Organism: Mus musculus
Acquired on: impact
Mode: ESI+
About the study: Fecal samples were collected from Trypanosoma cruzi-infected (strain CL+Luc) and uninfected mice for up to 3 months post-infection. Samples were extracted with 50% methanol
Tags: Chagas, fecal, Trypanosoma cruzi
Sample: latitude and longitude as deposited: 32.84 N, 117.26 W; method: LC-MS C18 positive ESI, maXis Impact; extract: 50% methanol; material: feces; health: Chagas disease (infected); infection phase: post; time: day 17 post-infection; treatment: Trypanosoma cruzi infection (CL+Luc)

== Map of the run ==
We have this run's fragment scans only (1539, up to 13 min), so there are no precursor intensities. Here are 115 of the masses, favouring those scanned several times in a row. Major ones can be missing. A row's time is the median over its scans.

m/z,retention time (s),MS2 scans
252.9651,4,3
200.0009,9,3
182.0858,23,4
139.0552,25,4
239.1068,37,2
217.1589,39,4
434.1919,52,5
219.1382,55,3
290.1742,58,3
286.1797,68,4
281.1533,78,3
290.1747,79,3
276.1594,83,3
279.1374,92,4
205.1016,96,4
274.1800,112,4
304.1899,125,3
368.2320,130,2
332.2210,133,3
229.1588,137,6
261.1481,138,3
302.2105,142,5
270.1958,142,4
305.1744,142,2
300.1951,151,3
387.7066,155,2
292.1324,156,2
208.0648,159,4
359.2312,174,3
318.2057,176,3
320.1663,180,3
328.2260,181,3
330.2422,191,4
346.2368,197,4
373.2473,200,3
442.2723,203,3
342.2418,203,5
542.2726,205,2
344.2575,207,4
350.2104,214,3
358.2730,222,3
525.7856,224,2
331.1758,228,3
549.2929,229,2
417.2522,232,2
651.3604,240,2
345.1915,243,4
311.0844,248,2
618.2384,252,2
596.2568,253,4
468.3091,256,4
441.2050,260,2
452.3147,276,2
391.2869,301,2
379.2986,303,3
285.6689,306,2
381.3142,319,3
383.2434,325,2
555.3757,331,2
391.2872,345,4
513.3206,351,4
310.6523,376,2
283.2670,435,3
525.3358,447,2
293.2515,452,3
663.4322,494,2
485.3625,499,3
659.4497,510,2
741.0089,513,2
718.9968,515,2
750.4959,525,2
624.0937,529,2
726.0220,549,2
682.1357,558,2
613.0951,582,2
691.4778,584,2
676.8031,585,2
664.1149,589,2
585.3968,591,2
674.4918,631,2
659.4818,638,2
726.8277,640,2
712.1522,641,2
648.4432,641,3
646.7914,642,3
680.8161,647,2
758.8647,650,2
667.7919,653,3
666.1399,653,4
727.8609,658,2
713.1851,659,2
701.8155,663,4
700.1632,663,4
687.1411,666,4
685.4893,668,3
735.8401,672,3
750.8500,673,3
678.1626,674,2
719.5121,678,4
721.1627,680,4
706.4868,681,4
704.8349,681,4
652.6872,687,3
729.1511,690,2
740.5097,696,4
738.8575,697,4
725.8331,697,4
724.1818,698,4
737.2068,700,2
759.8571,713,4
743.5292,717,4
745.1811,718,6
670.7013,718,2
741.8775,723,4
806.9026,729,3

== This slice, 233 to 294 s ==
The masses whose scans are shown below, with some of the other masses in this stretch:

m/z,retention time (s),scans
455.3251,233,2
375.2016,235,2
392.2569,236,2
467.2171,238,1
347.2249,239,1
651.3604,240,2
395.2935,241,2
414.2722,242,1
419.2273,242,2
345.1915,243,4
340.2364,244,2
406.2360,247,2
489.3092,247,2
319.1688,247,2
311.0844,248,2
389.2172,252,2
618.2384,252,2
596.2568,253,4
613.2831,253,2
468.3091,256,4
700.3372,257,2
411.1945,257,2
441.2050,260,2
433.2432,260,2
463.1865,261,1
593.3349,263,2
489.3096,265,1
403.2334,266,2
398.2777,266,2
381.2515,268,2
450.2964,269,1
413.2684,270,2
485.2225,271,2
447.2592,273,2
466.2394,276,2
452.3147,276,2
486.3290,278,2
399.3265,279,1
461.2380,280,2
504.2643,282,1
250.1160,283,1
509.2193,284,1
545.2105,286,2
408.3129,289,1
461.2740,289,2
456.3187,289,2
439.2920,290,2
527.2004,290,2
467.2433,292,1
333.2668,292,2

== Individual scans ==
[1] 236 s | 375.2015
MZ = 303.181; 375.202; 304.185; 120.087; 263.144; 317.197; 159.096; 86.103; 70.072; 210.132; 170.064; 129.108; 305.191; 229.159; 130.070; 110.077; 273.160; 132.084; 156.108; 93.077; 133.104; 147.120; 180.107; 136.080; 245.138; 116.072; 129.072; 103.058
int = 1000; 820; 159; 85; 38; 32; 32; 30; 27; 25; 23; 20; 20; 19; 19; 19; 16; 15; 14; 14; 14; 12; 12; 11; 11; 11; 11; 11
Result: C16H32NaO8+; most likely C16H32O8 as [M+Na]+. No structure assigned. Estimated probability 0.94.
Ranked candidates for C16H32O8 [M+Na]+: CCCOCCOCCOCCOCCOCCOCCC(=O)O, p=0.10 | CC(C)OCCOCCOCCOCCOCCOCCC(=O)O, p=0.08 | something else, p=0.82

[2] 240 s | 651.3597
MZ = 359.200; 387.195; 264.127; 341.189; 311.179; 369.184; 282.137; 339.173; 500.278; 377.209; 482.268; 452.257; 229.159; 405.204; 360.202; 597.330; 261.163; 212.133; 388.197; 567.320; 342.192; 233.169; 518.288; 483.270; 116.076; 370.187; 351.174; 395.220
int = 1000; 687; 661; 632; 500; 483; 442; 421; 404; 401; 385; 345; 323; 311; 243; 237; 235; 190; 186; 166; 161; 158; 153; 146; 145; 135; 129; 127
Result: C32H51N4O10+; most likely C32H50N4O10 as [M+H]+. No structure assigned. Estimated probability 0.94.
Assigned peaks: 282.137 C14H20NO5+ | 339.173 C20H23N2O3+ | 359.200 C20H27N2O4+ | 369.184 C21H25N2O4+ | 377.209 C20H29N2O5+ | 387.195 C21H27N2O5+ | 395.220 C20H31N2O6+ | 405.204 C21H29N2O6+ | 500.278 C27H38N3O6+ (C5H13NO4 lost) | 518.288 C27H40N3O7+ (C5H11NO3 lost) | 597.330 C32H45N4O7+ (3 H2O lost)
Ranked candidates for C32H50N4O10 [M+H]+: CC(C)CC(NC(=O)C(Cc1ccccc1)NCC(=O)C(O)C(O)C(O)CO)C(=O)NC(CC(C)C)C(=O)N1CCCC1C(=O)O (in silico), p=0.18 | something else, p=0.82

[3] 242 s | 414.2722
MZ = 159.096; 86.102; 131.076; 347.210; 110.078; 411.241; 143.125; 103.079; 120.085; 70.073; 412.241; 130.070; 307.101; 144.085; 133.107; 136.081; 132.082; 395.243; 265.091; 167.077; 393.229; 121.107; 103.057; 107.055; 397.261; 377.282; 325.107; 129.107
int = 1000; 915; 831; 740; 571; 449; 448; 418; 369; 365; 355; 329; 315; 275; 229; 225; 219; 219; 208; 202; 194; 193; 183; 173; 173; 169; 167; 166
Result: Tentative composition C18H40NO9+. Another ion of the same compound would help confirm this. Much of the strong signal is not assigned to this ion.

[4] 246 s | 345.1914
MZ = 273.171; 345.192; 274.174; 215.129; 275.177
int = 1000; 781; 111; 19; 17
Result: C15H30NaO7+; most likely C15H30O7 as [M+Na]+. No structure assigned. Estimated probability 0.98.
Ranked candidates for C15H30O7 [M+Na]+: CC(O)COC(C)COC(C)COC(C)COCCC(=O)O, p=0.22 | CC(O)COC(C)COC(C)COC(C)COC(C)C(=O)O (in silico), p=0.12 | CCCCOCCOCCOCCOCCOCCC(=O)O, p=0.07 | something else, p=0.59

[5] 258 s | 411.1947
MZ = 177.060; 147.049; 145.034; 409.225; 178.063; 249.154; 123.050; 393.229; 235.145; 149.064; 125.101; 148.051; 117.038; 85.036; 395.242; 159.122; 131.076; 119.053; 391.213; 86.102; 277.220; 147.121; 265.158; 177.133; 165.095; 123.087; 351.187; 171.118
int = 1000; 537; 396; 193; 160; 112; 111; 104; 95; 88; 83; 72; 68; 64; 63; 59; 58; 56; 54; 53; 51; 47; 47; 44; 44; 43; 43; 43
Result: Tentative composition C23H27N2O5+. This scan alone may not settle the call.

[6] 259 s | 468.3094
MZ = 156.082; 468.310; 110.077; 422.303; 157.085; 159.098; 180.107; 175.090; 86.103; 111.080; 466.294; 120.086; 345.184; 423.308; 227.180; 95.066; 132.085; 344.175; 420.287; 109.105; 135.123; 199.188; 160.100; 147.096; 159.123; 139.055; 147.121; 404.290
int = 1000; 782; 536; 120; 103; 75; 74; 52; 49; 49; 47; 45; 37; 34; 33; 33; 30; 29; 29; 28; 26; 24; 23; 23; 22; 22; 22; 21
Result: C24H42N3O6+; most likely C24H41N3O6 as [M+H]+. No structure assigned. This scan alone may not settle the call. Estimated probability 0.73.
Assigned peaks: 156.082 C11H10N+ | 422.303 C23H40N3O4+ (CH2O2 lost) | 468.310 C24H42N3O6+ precursor

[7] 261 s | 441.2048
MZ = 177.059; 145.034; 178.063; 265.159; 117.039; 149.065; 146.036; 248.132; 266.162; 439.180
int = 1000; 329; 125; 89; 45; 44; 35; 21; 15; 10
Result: Putatively Diferuloyl putrescine (C24H28N2O6, [M+H]+): c1(OC)cc(C=CC(=O)NCCCCNC(=O)C=Cc2ccc(O)c(OC)c2)ccc1O.
Assigned peaks: 265.159 C19H21O+ (C5H8N2O5 lost)

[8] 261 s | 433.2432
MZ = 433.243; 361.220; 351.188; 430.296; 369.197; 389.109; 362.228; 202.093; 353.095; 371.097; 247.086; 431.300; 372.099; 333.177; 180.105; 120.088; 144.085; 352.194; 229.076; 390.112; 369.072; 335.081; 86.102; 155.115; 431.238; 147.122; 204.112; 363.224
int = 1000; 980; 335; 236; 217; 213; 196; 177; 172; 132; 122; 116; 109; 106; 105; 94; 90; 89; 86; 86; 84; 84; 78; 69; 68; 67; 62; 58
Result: Tentative composition C19H38NaO9+. This scan alone may not settle the call.

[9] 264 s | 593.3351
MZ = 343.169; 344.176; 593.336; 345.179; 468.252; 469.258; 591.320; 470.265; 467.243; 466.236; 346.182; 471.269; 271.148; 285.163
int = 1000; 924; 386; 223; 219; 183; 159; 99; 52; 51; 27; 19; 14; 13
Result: C33H45N4O6+; most likely C33H44N4O6 as [M+H]+. No structure assigned. Estimated probability 0.88.
Assigned peaks: 467.243 C28H35O6+ (C5H10N4 lost) | 469.258 C28H37O6+ (C5H8N4 lost) | 470.265 C26H36N3O5+ (C7H9NO lost) | 593.336 C33H45N4O6+ precursor
Ranked candidates for C33H44N4O6 [M+H]+: CCC1=C(C)C(=O)NC1CC1=NC(=Cc2[nH]c(CC3NC(=O)C(CC)C3C)c(C)c2CCC(=O)O)C(CCC(=O)O)=C1C (in silico), p=0.12 | CCC=C(C)C(Cc1[nH]c(C=C2N=C(CC3NC(=O)C(C)=C3CC)C(C)=C2CCC(=O)O)c(CCC(=O)O)c1C)NC=O, p=0.04 | something else, p=0.84

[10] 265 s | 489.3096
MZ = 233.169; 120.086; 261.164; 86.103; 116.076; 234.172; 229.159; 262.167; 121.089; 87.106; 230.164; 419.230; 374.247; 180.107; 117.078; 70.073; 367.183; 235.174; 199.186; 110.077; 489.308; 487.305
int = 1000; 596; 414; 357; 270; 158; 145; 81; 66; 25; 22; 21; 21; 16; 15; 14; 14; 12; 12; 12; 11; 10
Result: The ion is C26H41N4O5+. Much of the strong signal is not assigned to this ion.

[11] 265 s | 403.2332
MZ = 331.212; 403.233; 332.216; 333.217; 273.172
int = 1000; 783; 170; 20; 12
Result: C18H36NaO8+; most likely C18H36O8 as [M+Na]+. No structure assigned. Estimated probability 0.85.

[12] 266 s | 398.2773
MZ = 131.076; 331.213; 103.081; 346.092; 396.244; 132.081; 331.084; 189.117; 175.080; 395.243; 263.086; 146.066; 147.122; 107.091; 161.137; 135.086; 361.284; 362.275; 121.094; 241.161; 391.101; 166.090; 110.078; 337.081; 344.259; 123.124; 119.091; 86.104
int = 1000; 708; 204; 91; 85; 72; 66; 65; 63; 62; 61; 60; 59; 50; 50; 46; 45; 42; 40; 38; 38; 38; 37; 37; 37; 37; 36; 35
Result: Comes out with scan 11, and the two masses fit one molecule, C18H36O8, as [M+Na]+ there and [M+NH4]+ here. So this ion is probably C18H40NO8+.

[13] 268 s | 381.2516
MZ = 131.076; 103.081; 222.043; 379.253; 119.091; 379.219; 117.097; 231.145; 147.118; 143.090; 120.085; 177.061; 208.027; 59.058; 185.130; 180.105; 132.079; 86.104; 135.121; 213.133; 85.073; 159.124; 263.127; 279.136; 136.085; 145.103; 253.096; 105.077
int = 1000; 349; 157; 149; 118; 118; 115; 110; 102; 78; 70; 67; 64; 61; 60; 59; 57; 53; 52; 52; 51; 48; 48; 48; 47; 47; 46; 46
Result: Elutes with scan 11, and together they fit one molecule, C18H36O8, as [M+Na]+ there and [M+H]+ here. So this ion is probably C18H37O8+.

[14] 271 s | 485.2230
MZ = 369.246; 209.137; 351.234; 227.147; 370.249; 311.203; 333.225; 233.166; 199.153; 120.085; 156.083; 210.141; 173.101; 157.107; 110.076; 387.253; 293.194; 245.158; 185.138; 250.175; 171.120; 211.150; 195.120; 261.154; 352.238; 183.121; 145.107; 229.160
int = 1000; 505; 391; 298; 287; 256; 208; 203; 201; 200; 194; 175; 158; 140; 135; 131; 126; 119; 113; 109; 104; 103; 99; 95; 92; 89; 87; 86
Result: Tentative composition C24H37O8S+. Estimated probability 0.87.
Assigned peaks: 145.107 C8H17S+ | 157.107 C9H17S+ | 171.120 C10H19S+ | 173.101 C9H17OS+ | 183.121 C11H19S+ | 185.138 C11H21S+ | 195.120 C12H19S+ | 199.153 C12H23S+ | 209.137 C13H21S+ | 211.150 C16H19+ | 227.147 C13H23OS+ | 229.160 C16H21O+ | 245.158 C13H25O2S+ | 261.154 C13H25O3S+ | 333.225 C21H33OS+ (C3H4O7 lost) | 369.246 C21H37O3S+ (C3O5 lost) | 387.253 C24H35O4+ (H2O4S lost)

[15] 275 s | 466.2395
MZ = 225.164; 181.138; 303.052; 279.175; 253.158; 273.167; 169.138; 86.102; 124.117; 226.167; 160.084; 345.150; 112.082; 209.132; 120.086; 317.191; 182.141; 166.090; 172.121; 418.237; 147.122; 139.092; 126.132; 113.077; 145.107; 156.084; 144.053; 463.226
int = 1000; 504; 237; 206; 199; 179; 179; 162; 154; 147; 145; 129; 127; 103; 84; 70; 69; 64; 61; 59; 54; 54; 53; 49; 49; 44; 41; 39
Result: C23H36N3O5S+; most likely C23H35N3O5S as [M+H]+. No structure assigned. Estimated probability 0.87.
Assigned peaks: 120.086 C5H14NS+ | 145.107 C8H17S+ | 147.122 C8H19S+ | 156.084 C8H14NS+ | 166.090 C6H16NO2S+ | 225.164 C17H21+ | 418.237 C22H32N3O5+ (CH4S lost)

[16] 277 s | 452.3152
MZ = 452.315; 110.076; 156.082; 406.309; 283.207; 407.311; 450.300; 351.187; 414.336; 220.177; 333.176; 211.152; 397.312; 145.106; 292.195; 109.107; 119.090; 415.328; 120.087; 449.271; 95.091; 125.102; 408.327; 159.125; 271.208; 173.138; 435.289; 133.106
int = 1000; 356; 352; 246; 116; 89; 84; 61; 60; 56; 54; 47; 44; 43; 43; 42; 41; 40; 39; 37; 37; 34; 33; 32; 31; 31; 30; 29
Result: Tentative composition C24H42N3O5+. This scan alone may not settle the call.

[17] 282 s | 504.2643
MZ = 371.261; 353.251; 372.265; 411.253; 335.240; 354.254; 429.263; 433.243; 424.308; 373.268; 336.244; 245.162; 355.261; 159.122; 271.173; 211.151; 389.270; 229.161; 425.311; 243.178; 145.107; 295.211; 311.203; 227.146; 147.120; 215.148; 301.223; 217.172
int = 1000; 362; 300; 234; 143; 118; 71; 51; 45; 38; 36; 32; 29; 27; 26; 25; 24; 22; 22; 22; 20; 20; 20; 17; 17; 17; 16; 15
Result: C24H42NO8S+; most likely C24H38O8S as [M+NH4]+. No structure assigned. Estimated probability 0.72.
Assigned peaks: 335.240 C21H35OS+ (C3H7NO7 lost) | 353.251 C21H37O2S+ (C3H5NO6 lost) | 371.261 C21H39O3S+ (C3H3NO5 lost) | 424.308 C24H42NO5+ (SO3 lost)
Ranked candidates for C24H38O8S [M+NH4]+: CC(CCC(=O)O)C1CCC2C3C(OS(=O)(=O)O)CC4CC(=O)CCC4(C)C3CC(O)C12C, p=0.40 | CC(CCC(=O)O)C1CCC2C3C(O)CC4CC(=O)CCC4(C)C3CC(OS(=O)(=O)O)C12C (in silico), p=0.04 | CC(CCC(=O)O)C1CCC2C3C(O)C=C4CC(OS(=O)(=O)O)CCC4(C)C3CC(O)C12C (in silico), p=0.04 | something else, p=0.52

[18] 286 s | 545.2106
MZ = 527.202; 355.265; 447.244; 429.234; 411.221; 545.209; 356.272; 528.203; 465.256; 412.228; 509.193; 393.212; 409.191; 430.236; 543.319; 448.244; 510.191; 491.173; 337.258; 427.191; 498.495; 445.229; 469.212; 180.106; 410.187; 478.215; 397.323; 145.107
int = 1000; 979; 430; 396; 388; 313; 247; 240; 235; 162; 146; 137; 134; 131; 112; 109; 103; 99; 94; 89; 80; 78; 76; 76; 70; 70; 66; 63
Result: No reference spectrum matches. No formula scored well. Mass differences fit H2O to 527.202, 2 H2O to 509.193, SO3 to 465.256.

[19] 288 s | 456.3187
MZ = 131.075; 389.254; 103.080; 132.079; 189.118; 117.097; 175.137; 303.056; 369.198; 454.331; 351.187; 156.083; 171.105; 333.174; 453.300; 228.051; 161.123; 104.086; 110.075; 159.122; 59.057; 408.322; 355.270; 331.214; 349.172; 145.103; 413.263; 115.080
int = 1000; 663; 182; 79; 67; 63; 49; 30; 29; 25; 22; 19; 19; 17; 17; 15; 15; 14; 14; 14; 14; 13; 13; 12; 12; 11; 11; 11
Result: Tentative composition C21H46NO9+. Another ion of the same compound would help confirm this. Much of the strong signal is not assigned to this ion.

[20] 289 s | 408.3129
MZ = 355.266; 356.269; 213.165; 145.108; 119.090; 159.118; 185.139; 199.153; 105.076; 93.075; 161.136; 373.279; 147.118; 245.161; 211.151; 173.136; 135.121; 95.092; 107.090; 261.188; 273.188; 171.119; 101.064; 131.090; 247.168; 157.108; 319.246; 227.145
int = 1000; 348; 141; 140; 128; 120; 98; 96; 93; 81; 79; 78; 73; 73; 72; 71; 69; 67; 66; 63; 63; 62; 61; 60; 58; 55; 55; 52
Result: C24H42NO4+; most likely C24H38O4 as [M+NH4]+. No structure assigned. Estimated probability 0.90. Class: Steroids and steroid derivatives.
Assigned peaks: 147.118 C11H15+ | 159.118 C12H15+ | 171.119 C13H15+ | 211.151 C16H19+ | 213.165 C16H21+ | 261.188 C17H25O2+ (C7H17NO2 lost) | 319.246 C24H31+ | 355.266 C24H35O2+ (2 H2O + NH3 lost) | 373.279 C24H37O3+ (H2O + NH3 lost)
Ranked candidates: 7alpha-hydroxy-3-oxo-5beta-cholan-24-oate, CC(CCC(=O)O)C1CCC2C3C(O)CC4CC(=O)CCC4(C)C3CCC12C as [M+NH4]+, p=0.14 | CC(CCC(=O)O)C1CCC2C3C(O)CC4CC(N)CCC4(C)C3CC(O)C12C as [M+H]+, p=0.11 | 12alpha-hydroxy-3-oxo-5beta-cholan-24-oate, CC(CCC(=O)O)C1CCC2C3CCC4CC(=O)CCC4(C)C3CC(O)C12C as [M+NH4]+, p=0.09 | 3a,7k-chenodeoxy-cholic-acid, CC(CCC(=O)O)C1CCC2C3C(=O)CC4CC(O)CCC4(C)C3CCC12C as [M+NH4]+, p=0.07 | CC(CCC(=O)O)C1CCC2C3CC(=O)C4CC(O)CCC4(C)C3CCC12C as [M+NH4]+, p=0.03 | something else, p=0.56

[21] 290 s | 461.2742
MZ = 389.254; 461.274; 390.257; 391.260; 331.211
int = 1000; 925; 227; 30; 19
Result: C21H42NaO9+; most likely C21H42O9 as [M+Na]+. No structure assigned. Estimated probability 0.78.
Ranked candidates for C21H42O9 [M+Na]+: CC(O)COC(C)COC(C)COC(C)COC(C)COC(C)COCCC(=O)O, p=0.24 | CC(O)COC(C)COC(C)COC(C)COC(C)COC(C)COC(C)C(=O)O (in silico), p=0.11 | something else, p=0.65

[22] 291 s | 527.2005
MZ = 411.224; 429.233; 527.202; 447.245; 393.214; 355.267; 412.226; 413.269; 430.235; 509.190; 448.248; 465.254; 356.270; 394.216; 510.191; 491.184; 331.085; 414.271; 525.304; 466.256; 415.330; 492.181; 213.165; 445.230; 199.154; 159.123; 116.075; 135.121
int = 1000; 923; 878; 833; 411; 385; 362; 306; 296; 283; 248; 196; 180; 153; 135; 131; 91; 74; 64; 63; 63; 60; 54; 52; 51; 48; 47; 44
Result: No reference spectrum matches. Tentative formulas, best first: C25H37O8P2+, score 0.28. Mass differences fit H2O to 509.190, SO3 to 447.245.

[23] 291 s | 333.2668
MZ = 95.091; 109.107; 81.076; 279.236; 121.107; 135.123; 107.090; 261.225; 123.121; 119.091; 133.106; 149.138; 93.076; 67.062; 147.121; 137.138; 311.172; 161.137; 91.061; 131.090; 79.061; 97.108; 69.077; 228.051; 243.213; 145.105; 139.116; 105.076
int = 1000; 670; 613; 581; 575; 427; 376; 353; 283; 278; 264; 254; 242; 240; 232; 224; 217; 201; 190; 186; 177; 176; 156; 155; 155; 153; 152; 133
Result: C18H37O5+; most likely C18H36O5 as [M+H]+. No structure assigned. Much of the strong signal is not assigned to this ion.

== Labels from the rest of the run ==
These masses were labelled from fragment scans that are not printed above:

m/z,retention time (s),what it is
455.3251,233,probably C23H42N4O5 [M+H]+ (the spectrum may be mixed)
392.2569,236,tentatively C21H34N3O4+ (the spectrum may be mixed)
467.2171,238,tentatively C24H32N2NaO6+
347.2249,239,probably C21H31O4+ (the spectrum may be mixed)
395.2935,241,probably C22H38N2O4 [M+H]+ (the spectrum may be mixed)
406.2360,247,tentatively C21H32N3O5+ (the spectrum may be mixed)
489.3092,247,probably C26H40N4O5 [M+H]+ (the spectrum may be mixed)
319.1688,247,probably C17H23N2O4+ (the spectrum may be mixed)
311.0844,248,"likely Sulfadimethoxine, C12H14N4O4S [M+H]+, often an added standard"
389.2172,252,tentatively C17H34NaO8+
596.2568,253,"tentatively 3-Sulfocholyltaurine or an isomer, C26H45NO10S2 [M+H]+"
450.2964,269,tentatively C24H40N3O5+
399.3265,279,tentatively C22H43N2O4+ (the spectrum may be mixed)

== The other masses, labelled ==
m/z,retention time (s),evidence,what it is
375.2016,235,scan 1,probably C16H32O8 [M+Na]+
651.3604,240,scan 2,probably C32H50N4O10 [M+H]+
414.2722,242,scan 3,tentatively C18H40NO9+ (the spectrum may be mixed)
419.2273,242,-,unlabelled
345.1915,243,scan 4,probably C15H30O7 [M+Na]+
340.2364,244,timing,probably [M+NH4]+ of the molecule that gives 345.1915 (C15H30O7)
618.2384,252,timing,probably [M+Na]+ of the molecule that gives 596.2568 (tentatively 3-Sulfocholyltaurine or an isomer)
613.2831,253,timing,probably [M+NH4]+ of the molecule that gives 596.2568 (tentatively 3-Sulfocholyltaurine or an isomer)
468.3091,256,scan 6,probably C24H41N3O6 [M+H]+
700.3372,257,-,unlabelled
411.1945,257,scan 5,tentatively C23H27N2O5+
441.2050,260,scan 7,"putatively Diferuloyl putrescine, C24H28N2O6 [M+H]+"
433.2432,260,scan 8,tentatively C19H38NaO9+
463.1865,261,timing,probably [M+Na]+ of the molecule that gives 441.2050 (putatively Diferuloyl putrescine)
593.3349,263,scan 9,probably C33H44N4O6 [M+H]+
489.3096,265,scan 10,probably C26H41N4O5+ (the spectrum may be mixed)
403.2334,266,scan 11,probably C18H36O8 [M+Na]+
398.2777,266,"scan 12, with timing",probably [M+NH4]+ of the molecule that gives 403.2334 (C18H36O8)
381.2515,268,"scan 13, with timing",probably [M+H]+ of the molecule that gives 403.2334 (C18H36O8)
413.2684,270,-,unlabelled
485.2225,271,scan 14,tentatively C24H37O8S+
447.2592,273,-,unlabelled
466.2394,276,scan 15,probably C23H35N3O5S [M+H]+
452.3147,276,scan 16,tentatively C24H42N3O5+
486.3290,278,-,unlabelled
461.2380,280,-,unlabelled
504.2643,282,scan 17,probably C24H38O8S [M+NH4]+
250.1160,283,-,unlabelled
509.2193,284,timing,probably [M+Na]+ of the molecule that gives 504.2643 (C24H38O8S)
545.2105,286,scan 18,unlabelled
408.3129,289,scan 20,probably C24H38O4 [M+NH4]+
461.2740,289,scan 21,probably C21H42O9 [M+Na]+
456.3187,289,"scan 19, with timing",probably [M+NH4]+ of the molecule that gives 461.2740 (C21H42O9)
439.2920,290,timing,probably [M+H]+ of the molecule that gives 461.2740 (C21H42O9)
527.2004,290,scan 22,unlabelled
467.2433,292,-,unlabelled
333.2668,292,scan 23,probably C18H36O5 [M+H]+ (the spectrum may be mixed)

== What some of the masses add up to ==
- At 243 s, 2 masses probably come from one molecule, C15H30O7: 345.1915 [M+Na]+ and 340.2364 [M+NH4]+.
- At 253 s, 3 masses probably come from one molecule, tentatively 3-Sulfocholyltaurine or an isomer (C26H45NO10S2): 596.2568 [M+H]+, 618.2384 [M+Na]+ and 613.2831 [M+NH4]+.
- At 260 s, 2 masses probably come from one molecule, putatively Diferuloyl putrescine (C24H28N2O6): 441.2050 [M+H]+ and 463.1865 [M+Na]+.
- At 266 s, 3 masses probably come from one molecule, C18H36O8: 403.2334 [M+Na]+, 381.2515 [M+H]+ and 398.2777 [M+NH4]+.
- At 282 s, 2 masses probably come from one molecule, C24H38O8S: 504.2643 [M+NH4]+ and 509.2193 [M+Na]+.
- At 289 s, 3 masses probably come from one molecule, C21H42O9: 461.2740 [M+Na]+, 439.2920 [M+H]+ and 456.3187 [M+NH4]+.